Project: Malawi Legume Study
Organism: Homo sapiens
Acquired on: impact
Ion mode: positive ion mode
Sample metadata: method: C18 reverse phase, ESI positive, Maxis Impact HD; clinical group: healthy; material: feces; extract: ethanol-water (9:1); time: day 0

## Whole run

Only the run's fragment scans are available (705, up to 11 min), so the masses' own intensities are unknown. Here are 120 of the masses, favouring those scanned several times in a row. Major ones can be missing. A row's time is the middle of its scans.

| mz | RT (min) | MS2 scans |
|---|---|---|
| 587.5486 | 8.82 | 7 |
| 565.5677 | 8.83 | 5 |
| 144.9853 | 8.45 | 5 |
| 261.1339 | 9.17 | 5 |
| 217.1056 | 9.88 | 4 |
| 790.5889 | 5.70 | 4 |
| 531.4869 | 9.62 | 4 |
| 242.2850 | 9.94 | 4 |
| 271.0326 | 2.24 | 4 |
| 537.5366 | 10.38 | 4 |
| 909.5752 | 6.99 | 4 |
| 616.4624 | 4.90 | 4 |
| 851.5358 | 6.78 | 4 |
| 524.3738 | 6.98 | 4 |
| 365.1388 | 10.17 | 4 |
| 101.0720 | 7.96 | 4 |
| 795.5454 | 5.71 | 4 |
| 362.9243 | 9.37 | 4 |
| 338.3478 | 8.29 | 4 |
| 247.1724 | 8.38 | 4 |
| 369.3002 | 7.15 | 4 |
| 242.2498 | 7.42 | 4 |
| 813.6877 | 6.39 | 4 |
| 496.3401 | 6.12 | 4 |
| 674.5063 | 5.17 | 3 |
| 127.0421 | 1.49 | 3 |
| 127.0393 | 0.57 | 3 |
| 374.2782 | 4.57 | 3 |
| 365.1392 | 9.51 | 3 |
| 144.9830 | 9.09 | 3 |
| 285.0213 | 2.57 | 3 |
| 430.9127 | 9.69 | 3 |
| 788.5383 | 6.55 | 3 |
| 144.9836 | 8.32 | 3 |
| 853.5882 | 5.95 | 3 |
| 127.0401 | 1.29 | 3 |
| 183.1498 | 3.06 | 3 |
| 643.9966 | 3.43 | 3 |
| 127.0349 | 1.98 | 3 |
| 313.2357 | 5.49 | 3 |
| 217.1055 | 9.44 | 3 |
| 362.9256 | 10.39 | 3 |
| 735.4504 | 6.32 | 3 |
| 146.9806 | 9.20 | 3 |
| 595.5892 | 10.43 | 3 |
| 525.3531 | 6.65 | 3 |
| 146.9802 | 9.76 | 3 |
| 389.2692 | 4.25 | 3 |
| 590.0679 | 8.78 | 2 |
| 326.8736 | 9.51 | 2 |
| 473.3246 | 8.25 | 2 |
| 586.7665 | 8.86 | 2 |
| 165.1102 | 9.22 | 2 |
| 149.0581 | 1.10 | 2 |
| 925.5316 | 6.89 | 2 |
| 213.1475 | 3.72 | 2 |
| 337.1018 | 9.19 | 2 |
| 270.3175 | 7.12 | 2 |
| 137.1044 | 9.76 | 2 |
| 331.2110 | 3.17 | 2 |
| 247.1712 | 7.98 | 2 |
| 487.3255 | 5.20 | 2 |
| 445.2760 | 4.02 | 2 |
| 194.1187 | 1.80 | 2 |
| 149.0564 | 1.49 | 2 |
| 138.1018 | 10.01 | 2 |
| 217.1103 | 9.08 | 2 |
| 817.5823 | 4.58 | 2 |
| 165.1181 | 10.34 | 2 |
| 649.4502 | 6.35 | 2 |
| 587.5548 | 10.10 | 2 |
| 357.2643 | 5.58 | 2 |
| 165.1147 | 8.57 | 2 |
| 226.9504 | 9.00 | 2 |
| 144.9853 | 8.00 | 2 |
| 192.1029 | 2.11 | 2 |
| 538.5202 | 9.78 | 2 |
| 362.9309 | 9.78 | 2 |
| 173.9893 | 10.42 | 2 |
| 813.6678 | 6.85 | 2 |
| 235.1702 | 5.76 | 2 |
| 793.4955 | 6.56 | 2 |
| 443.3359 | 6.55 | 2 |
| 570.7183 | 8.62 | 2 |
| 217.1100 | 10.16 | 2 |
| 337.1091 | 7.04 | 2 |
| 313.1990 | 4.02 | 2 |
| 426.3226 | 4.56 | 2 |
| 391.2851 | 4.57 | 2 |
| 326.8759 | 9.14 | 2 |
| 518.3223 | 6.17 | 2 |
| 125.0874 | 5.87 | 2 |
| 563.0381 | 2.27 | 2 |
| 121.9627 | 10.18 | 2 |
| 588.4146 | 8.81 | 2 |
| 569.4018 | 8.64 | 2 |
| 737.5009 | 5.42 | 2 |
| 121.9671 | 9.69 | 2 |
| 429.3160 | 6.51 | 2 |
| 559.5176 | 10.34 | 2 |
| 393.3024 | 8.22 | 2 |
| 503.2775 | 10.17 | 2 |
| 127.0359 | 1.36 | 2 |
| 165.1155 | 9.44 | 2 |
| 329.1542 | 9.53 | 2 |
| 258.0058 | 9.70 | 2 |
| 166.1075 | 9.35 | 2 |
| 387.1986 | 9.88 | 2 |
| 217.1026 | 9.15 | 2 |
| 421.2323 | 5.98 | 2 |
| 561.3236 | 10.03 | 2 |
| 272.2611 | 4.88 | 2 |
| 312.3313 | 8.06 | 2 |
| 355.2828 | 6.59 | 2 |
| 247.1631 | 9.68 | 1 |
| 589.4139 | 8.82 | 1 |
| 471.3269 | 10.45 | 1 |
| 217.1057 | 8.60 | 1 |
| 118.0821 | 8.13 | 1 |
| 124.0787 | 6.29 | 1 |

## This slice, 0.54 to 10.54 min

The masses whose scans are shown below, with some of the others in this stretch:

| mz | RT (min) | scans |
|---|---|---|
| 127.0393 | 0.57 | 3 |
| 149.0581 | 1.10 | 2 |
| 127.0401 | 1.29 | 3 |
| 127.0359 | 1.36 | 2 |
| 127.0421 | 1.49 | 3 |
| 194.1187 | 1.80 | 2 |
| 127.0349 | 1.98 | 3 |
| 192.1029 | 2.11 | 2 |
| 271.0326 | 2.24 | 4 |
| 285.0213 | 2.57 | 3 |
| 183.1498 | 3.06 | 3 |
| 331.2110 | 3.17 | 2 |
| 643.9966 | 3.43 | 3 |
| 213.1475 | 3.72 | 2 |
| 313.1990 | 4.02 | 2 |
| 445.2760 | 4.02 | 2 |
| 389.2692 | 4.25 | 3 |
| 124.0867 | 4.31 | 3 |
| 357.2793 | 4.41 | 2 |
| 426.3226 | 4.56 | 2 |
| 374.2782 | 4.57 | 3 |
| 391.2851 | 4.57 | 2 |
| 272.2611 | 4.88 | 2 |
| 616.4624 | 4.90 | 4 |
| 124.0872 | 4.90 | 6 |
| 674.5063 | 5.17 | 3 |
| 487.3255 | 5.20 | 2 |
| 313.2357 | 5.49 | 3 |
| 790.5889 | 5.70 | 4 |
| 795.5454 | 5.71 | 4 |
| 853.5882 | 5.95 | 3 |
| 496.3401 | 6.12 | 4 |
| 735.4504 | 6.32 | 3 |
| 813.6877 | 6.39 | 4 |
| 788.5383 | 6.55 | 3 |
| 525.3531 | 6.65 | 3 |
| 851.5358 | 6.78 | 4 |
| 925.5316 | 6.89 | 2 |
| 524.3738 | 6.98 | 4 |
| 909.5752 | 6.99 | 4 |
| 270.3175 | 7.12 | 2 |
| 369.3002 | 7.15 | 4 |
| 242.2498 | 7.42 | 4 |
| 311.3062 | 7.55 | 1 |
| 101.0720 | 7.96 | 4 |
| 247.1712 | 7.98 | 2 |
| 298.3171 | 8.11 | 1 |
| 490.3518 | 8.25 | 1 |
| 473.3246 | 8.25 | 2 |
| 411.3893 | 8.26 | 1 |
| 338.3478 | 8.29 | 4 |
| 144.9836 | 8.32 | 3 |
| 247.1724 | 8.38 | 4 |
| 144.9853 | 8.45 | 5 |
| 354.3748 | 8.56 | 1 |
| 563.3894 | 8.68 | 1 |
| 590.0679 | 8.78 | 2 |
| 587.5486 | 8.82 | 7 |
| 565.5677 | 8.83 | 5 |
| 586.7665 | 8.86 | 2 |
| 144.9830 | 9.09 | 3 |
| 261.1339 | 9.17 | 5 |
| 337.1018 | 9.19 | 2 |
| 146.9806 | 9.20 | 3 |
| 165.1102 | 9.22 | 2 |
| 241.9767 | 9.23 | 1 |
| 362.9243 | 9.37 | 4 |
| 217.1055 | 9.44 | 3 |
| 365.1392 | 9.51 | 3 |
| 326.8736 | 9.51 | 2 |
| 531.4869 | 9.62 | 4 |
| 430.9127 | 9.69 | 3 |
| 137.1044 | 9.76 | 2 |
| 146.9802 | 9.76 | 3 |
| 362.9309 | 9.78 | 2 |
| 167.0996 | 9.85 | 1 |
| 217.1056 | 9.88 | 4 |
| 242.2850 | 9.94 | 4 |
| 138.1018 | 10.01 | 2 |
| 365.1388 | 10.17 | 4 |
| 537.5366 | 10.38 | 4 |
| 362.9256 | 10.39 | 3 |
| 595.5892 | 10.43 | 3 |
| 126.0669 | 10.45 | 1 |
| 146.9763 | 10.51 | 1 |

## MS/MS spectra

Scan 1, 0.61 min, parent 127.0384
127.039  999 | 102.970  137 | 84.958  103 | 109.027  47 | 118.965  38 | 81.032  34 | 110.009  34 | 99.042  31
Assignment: Best ion formula, uncertain: C6H7O3+.

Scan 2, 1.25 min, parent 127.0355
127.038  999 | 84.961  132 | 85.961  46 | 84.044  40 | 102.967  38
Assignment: Reads as inorganic or metal-containing ion. This scan alone may not settle the call. (p = 0.51)

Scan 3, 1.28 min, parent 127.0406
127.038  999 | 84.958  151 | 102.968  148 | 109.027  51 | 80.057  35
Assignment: Reads as inorganic or metal-containing ion. This scan alone may not settle the call. (p = 0.57)

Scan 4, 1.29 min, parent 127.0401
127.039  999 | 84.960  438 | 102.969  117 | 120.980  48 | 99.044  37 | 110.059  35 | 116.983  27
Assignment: Reads as inorganic or metal-containing ion. (p = 0.80)

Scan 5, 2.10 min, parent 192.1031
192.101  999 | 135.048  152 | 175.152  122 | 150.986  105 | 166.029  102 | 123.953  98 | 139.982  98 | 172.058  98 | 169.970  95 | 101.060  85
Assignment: The ion is C11H14NO2+. This scan alone may not settle the call.

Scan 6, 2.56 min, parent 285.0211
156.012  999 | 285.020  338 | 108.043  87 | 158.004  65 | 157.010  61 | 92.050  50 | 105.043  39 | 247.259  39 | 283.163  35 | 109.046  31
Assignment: [M+H]+ of C10H9ClN4O2S; best candidate, uncertain: Sulfachloropyridazine, Nc1ccc(S(=O)(=O)Nc2ccc(Cl)nn2)cc1. (p = 0.61).
Annotated peaks:
92.050: C6H6N+
156.012: C6H6NO2S+
285.020: precursor
Candidates for C10H9ClN4O2S [M+H]+, with the chance of each:
Sulfachloropyridazine, Nc1ccc(S(=O)(=O)Nc2ccc(Cl)nn2)cc1 (0.61)
other (0.39)

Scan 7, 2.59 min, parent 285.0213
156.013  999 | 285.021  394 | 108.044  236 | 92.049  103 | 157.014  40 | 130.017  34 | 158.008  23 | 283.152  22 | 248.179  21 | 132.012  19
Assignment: Likely Sulfachloropyridazine, Nc1ccc(S(=O)(=O)Nc2ccc(Cl)nn2)cc1 (C10H9ClN4O2S, [M+H]+). (p = 0.77).
Annotated peaks:
92.049: C6H6N+ (*c1ccc(N)cc1)
108.044: C6H6NO+
156.013: C6H6NO2S+ (*S(=O)(=O)c1ccc(N)cc1)
285.021: precursor
Candidates for C10H9ClN4O2S [M+H]+, with the chance of each:
Sulfachloropyridazine, Nc1ccc(S(=O)(=O)Nc2ccc(Cl)nn2)cc1 (0.77)
Sulfaclozine, Nc1ccc(S(=O)(=O)Nc2cncc(Cl)n2)cc1 (0.11)
other (0.12)

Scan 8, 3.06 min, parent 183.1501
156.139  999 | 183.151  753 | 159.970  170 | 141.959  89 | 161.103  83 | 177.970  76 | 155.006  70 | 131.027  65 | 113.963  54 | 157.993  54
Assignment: Ion C10H19N2O+, likely [M+H]+ of C10H18N2O; structure open. This scan alone may not settle the call. (p = 0.86).
Annotated peaks:
156.139: C9H18NO+
183.151: precursor

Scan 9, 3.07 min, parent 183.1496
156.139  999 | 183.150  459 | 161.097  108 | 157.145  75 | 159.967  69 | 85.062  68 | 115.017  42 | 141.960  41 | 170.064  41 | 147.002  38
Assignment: Ion C10H19N2O+, likely [M+H]+ of C10H18N2O; structure open. This scan alone may not settle the call. (p = 0.91).
Annotated peaks:
156.139: C9H18NO+
183.150: precursor

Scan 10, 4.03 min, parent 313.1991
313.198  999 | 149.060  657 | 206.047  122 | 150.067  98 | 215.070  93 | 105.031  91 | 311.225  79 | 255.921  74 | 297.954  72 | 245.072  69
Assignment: Best ion formula, uncertain: C17H29O5+. This scan alone may not settle the call.

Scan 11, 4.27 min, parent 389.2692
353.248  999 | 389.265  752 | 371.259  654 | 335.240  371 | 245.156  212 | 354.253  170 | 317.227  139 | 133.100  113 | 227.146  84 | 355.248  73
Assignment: Precursor loses H2O to 371.259, 2 H2O to 353.248. Formula: undetermined. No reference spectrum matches.

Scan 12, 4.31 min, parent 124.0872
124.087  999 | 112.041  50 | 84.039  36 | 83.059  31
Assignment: Best ion formula, uncertain: C6H10N3+.

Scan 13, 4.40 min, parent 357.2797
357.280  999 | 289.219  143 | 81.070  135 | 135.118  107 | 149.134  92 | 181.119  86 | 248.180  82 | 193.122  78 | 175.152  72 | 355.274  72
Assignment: Best ion formula, uncertain: C24H37O2+.

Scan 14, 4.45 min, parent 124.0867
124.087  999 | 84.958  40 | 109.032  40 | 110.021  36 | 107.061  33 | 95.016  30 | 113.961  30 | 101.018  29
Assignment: Best ion formula, uncertain: C6H10N3+.

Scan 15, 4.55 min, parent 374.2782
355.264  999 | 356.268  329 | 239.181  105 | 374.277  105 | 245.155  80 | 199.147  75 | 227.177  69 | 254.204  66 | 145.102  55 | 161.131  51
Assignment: Candidate ion formulas, none certain: C22H36N3O2+ 0.70. Top candidate: [M+H]+ of C22H35N3O2. Under C22H36N3O2+: assigned ions: 245.155 C16H21O2+, 239.181 C18H23+, 199.147 C15H19+, 145.102 C11H13+. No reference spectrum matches.

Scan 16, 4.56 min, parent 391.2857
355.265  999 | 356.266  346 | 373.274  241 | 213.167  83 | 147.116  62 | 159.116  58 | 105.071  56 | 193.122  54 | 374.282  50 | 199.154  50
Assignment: [M+H-H2O]+ of C24H40O5; probably cholic acid, CC(CCC(=O)O)C1CCC2C3C(O)CC4CC(O)CCC4(C)C3CC(O)C12C or a near isomer. (p = 0.75).
Annotated peaks:
105.071: C8H9+
147.116: C11H15+
159.116: C12H15+
193.122: C12H17O2+
355.265: C24H35O2+
373.274: C24H37O3+
Candidates, with the chance of each:
cholic acid, CC(CCC(=O)O)C1CCC2C3C(O)CC4CC(O)CCC4(C)C3CC(O)C12C as [M+H-H2O]+ (0.36)
CC(CCC(=O)O)C1CCC2C3CCC4CC(O)CCC4(C)C34OC4CC12C as [M+H]+ (0.04)
3beta-Hydroxy-11-oxo-5beta-cholan-24-oic Acid, CC(CCC(=O)O)C1CCC2C3CCC4CC(O)CCC4(C)C3C(=O)CC12C as [M+H]+ (0.04)
CC(CCC(=O)O)C1CCC2C3C(O)CC4CC(O)CCC4(C)C3C(O)CC12C as [M+H-H2O]+ (0.04)
3alpha,12alpha,15alpha-Trihydroxy-5beta-cholan-24-oic Acid, CC(CCC(=O)O)C1CC(O)C2C3CCC4CC(O)CCC4(C)C3CC(O)C12C as [M+H-H2O]+ (0.04)
other (0.48)

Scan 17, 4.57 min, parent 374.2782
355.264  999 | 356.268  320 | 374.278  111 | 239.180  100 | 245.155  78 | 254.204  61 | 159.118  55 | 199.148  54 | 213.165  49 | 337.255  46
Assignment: Candidate ion formulas, none certain: C22H36N3O2+ 0.71. Top candidate: [M+H]+ of C22H35N3O2. Under C22H36N3O2+: fragments: 245.155 C16H21O2+, 239.180 C18H23+, 213.165 C16H21+, 199.148 C15H19+. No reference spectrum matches.

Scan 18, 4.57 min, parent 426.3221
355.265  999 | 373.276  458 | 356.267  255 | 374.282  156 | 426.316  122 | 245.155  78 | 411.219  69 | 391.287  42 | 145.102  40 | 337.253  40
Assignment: Comes out with scan 16, and together they fit one molecule, C24H40O5, as [M+H-H2O]+ there and [M+NH4]+ here. Formula C24H40O5, ion [M+NH4]+. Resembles cholic acid (CC(CCC(=O)O)C1CCC2C3C(O)CC4CC(O)CCC4(C)C3CC(O)C12C) but not peak for peak; possibly an isomer.
Annotated peaks:
145.102: C11H13+
337.253: C24H33O+
355.265: C24H35O2+
373.276: C24H37O3+
391.287: C24H39O4+

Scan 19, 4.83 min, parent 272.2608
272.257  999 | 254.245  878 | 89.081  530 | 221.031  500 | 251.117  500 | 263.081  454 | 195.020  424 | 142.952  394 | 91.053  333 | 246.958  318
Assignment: The ion is C16H34NO2+. This scan alone may not settle the call. Some main peaks are unassigned, so the spectrum may be mixed.

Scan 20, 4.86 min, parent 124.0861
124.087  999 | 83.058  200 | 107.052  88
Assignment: Best ion formula, uncertain: C6H10N3+. This scan alone may not settle the call.

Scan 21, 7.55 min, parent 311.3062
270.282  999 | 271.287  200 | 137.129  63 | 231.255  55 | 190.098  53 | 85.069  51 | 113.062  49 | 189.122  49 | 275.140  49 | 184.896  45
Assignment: Best ion formula, uncertain: C19H39N2O+.

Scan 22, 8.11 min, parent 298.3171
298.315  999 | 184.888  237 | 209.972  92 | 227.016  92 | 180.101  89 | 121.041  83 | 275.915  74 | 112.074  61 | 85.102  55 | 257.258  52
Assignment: Small ions: 85.102 C6H13+. Formula: undetermined. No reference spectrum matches.

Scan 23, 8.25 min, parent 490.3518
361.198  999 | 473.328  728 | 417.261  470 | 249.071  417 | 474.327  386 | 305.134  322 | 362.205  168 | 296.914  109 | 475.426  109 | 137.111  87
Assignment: Best ion formula, uncertain: C29H48NO5+. This ion alone may not settle the call. (p = 0.73).
Annotated peaks:
361.198: C21H29O5+
417.261: C25H37O5+
473.328: C29H45O5+

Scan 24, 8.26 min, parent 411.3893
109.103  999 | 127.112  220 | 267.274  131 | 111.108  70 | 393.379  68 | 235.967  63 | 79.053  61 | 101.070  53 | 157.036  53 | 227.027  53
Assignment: Small ions: 127.112 C8H15O+, 101.070 C4H9N2O+. Formula: undetermined. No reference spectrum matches.

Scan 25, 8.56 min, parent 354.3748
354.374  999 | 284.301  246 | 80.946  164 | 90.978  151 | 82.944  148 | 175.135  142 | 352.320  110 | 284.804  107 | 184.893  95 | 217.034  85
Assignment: Best ion formula, uncertain: C23H48NO+. This scan alone may not settle the call.

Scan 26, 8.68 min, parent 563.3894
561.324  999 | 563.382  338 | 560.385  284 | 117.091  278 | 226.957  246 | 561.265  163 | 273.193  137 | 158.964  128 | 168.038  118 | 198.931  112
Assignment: Formula: undetermined. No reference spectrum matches.

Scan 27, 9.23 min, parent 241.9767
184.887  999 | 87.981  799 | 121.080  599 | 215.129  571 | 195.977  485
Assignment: Best ion formula, uncertain: C10H6KNO2P+.

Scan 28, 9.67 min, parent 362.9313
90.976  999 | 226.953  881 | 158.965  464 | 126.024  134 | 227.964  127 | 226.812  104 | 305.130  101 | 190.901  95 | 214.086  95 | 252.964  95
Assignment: Reads as inorganic or metal-containing ion. (p = 0.80)

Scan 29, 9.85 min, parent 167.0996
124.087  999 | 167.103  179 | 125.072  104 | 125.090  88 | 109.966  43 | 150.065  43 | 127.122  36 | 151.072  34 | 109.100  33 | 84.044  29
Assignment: Best ion formula, uncertain: C8H12N3O+. The selected precursor is its M+1 isotope peak. (p = 0.65)

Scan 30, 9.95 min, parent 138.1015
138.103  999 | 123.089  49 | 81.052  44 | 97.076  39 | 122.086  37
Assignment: Best ion formula, uncertain: C7H12N3+. This scan alone may not settle the call.

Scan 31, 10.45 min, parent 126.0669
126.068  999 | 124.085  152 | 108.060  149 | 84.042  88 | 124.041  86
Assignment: Best ion formula, uncertain: C5H8N3O+.

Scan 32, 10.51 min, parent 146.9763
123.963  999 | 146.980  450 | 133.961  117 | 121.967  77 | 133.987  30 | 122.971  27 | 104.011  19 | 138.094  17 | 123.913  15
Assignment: Reads as inorganic or metal-containing ion. (p = 0.80)

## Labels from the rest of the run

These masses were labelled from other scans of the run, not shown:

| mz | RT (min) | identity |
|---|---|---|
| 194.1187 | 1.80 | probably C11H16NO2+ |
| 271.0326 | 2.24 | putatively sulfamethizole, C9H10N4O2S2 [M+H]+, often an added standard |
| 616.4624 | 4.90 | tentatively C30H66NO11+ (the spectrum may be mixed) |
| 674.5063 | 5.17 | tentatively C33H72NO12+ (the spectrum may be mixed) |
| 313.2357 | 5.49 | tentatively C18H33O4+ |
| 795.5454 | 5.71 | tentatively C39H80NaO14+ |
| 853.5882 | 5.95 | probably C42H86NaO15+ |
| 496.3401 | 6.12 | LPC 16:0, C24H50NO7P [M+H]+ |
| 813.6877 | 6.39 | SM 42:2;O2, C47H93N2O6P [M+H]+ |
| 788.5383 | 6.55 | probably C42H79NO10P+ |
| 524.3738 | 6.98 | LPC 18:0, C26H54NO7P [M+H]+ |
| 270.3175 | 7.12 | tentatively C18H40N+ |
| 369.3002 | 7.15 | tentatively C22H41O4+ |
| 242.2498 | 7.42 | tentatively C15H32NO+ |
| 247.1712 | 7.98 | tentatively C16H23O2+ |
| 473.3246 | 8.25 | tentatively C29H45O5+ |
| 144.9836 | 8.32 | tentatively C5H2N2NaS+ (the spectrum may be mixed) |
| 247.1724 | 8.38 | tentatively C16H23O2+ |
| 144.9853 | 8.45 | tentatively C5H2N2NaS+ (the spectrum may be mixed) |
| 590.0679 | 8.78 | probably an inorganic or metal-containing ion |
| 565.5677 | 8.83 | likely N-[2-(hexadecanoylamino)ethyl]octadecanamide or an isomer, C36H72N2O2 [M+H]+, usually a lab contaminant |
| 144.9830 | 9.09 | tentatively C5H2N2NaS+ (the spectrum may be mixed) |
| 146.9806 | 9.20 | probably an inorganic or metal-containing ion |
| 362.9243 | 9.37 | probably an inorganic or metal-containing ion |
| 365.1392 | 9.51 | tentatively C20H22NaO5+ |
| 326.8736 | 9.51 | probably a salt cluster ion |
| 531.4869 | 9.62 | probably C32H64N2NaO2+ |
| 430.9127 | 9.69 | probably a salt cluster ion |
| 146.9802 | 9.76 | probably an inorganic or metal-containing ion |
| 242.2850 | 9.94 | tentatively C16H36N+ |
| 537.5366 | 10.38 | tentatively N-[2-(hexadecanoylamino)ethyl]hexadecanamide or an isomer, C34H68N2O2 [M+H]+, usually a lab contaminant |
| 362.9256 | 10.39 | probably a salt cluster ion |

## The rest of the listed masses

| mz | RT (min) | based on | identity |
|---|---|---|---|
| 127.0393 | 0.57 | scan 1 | tentatively C6H7O3+ |
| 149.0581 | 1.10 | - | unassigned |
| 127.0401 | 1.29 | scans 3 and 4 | probably an inorganic or metal-containing ion |
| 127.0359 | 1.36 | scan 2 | probably an inorganic or metal-containing ion |
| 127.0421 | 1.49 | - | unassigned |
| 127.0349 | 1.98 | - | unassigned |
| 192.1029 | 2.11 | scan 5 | probably C11H14NO2+ |
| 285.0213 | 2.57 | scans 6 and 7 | likely Sulfachloropyridazine, C10H9ClN4O2S [M+H]+, often an added standard |
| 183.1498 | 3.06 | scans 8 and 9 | probably C10H18N2O [M+H]+ |
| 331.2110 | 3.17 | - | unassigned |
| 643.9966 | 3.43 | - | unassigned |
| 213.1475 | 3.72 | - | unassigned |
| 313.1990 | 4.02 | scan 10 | tentatively C17H29O5+ |
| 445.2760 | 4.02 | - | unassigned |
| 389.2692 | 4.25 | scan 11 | unassigned |
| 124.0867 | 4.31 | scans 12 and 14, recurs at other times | tentatively C6H10N3+ (perhaps background, or a peak's tail) |
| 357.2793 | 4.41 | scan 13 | tentatively C24H37O2+ |
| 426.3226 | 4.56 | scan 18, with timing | probably [M+NH4]+ of the molecule that gives 391.2851 (likely cholic acid or an isomer) |
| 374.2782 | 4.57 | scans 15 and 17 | unassigned |
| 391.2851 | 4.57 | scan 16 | likely cholic acid or an isomer, C24H40O5 [M+H-H2O]+ |
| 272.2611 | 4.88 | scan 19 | probably C16H34NO2+ (the spectrum may be mixed) |
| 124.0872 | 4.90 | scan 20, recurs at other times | tentatively C6H10N3+ (perhaps background, or a peak's tail) |
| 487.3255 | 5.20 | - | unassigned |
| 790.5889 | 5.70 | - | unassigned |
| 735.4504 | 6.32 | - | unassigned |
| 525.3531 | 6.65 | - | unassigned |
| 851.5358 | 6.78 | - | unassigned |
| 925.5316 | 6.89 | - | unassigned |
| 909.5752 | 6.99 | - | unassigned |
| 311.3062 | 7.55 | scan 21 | tentatively C19H39N2O+ |
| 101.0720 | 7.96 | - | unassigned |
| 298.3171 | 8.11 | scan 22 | unassigned |
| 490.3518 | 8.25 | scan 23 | tentatively C29H48NO5+ |
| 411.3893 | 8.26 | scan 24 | unassigned |
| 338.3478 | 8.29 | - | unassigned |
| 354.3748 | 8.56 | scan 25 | tentatively C23H48NO+ |
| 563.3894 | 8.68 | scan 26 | unassigned |
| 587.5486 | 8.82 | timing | probably [M+Na]+ of the molecule that gives 565.5677 (likely N-[2-(hexadecanoylamino)ethyl]octadecanamide or an isomer), usually a lab contaminant |
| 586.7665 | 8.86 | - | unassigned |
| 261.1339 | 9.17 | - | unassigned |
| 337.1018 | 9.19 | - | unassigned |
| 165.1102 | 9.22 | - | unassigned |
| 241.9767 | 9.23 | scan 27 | tentatively C10H6KNO2P+ |
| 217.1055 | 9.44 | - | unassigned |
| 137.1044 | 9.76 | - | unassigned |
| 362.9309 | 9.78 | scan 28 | probably an inorganic or metal-containing ion |
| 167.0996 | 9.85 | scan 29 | perhaps an isotope peak of C8H12N3O+ |
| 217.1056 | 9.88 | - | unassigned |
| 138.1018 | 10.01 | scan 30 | tentatively C7H12N3+ |
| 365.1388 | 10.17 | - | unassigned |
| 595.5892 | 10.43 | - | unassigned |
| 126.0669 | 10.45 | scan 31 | tentatively C5H8N3O+ |
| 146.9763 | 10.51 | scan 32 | probably an inorganic or metal-containing ion |

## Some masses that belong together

- At 4.57 min, 2 masses probably come from one molecule, likely cholic acid or an isomer (C24H40O5): 391.2851 [M+H-H2O]+ and 426.3226 [M+NH4]+.
- At 8.83 min, 2 masses probably come from one molecule, likely N-[2-(hexadecanoylamino)ethyl]octadecanamide or an isomer (C36H72N2O2), usually a lab contaminant: 565.5677 [M+H]+ and 587.5486 [M+Na]+.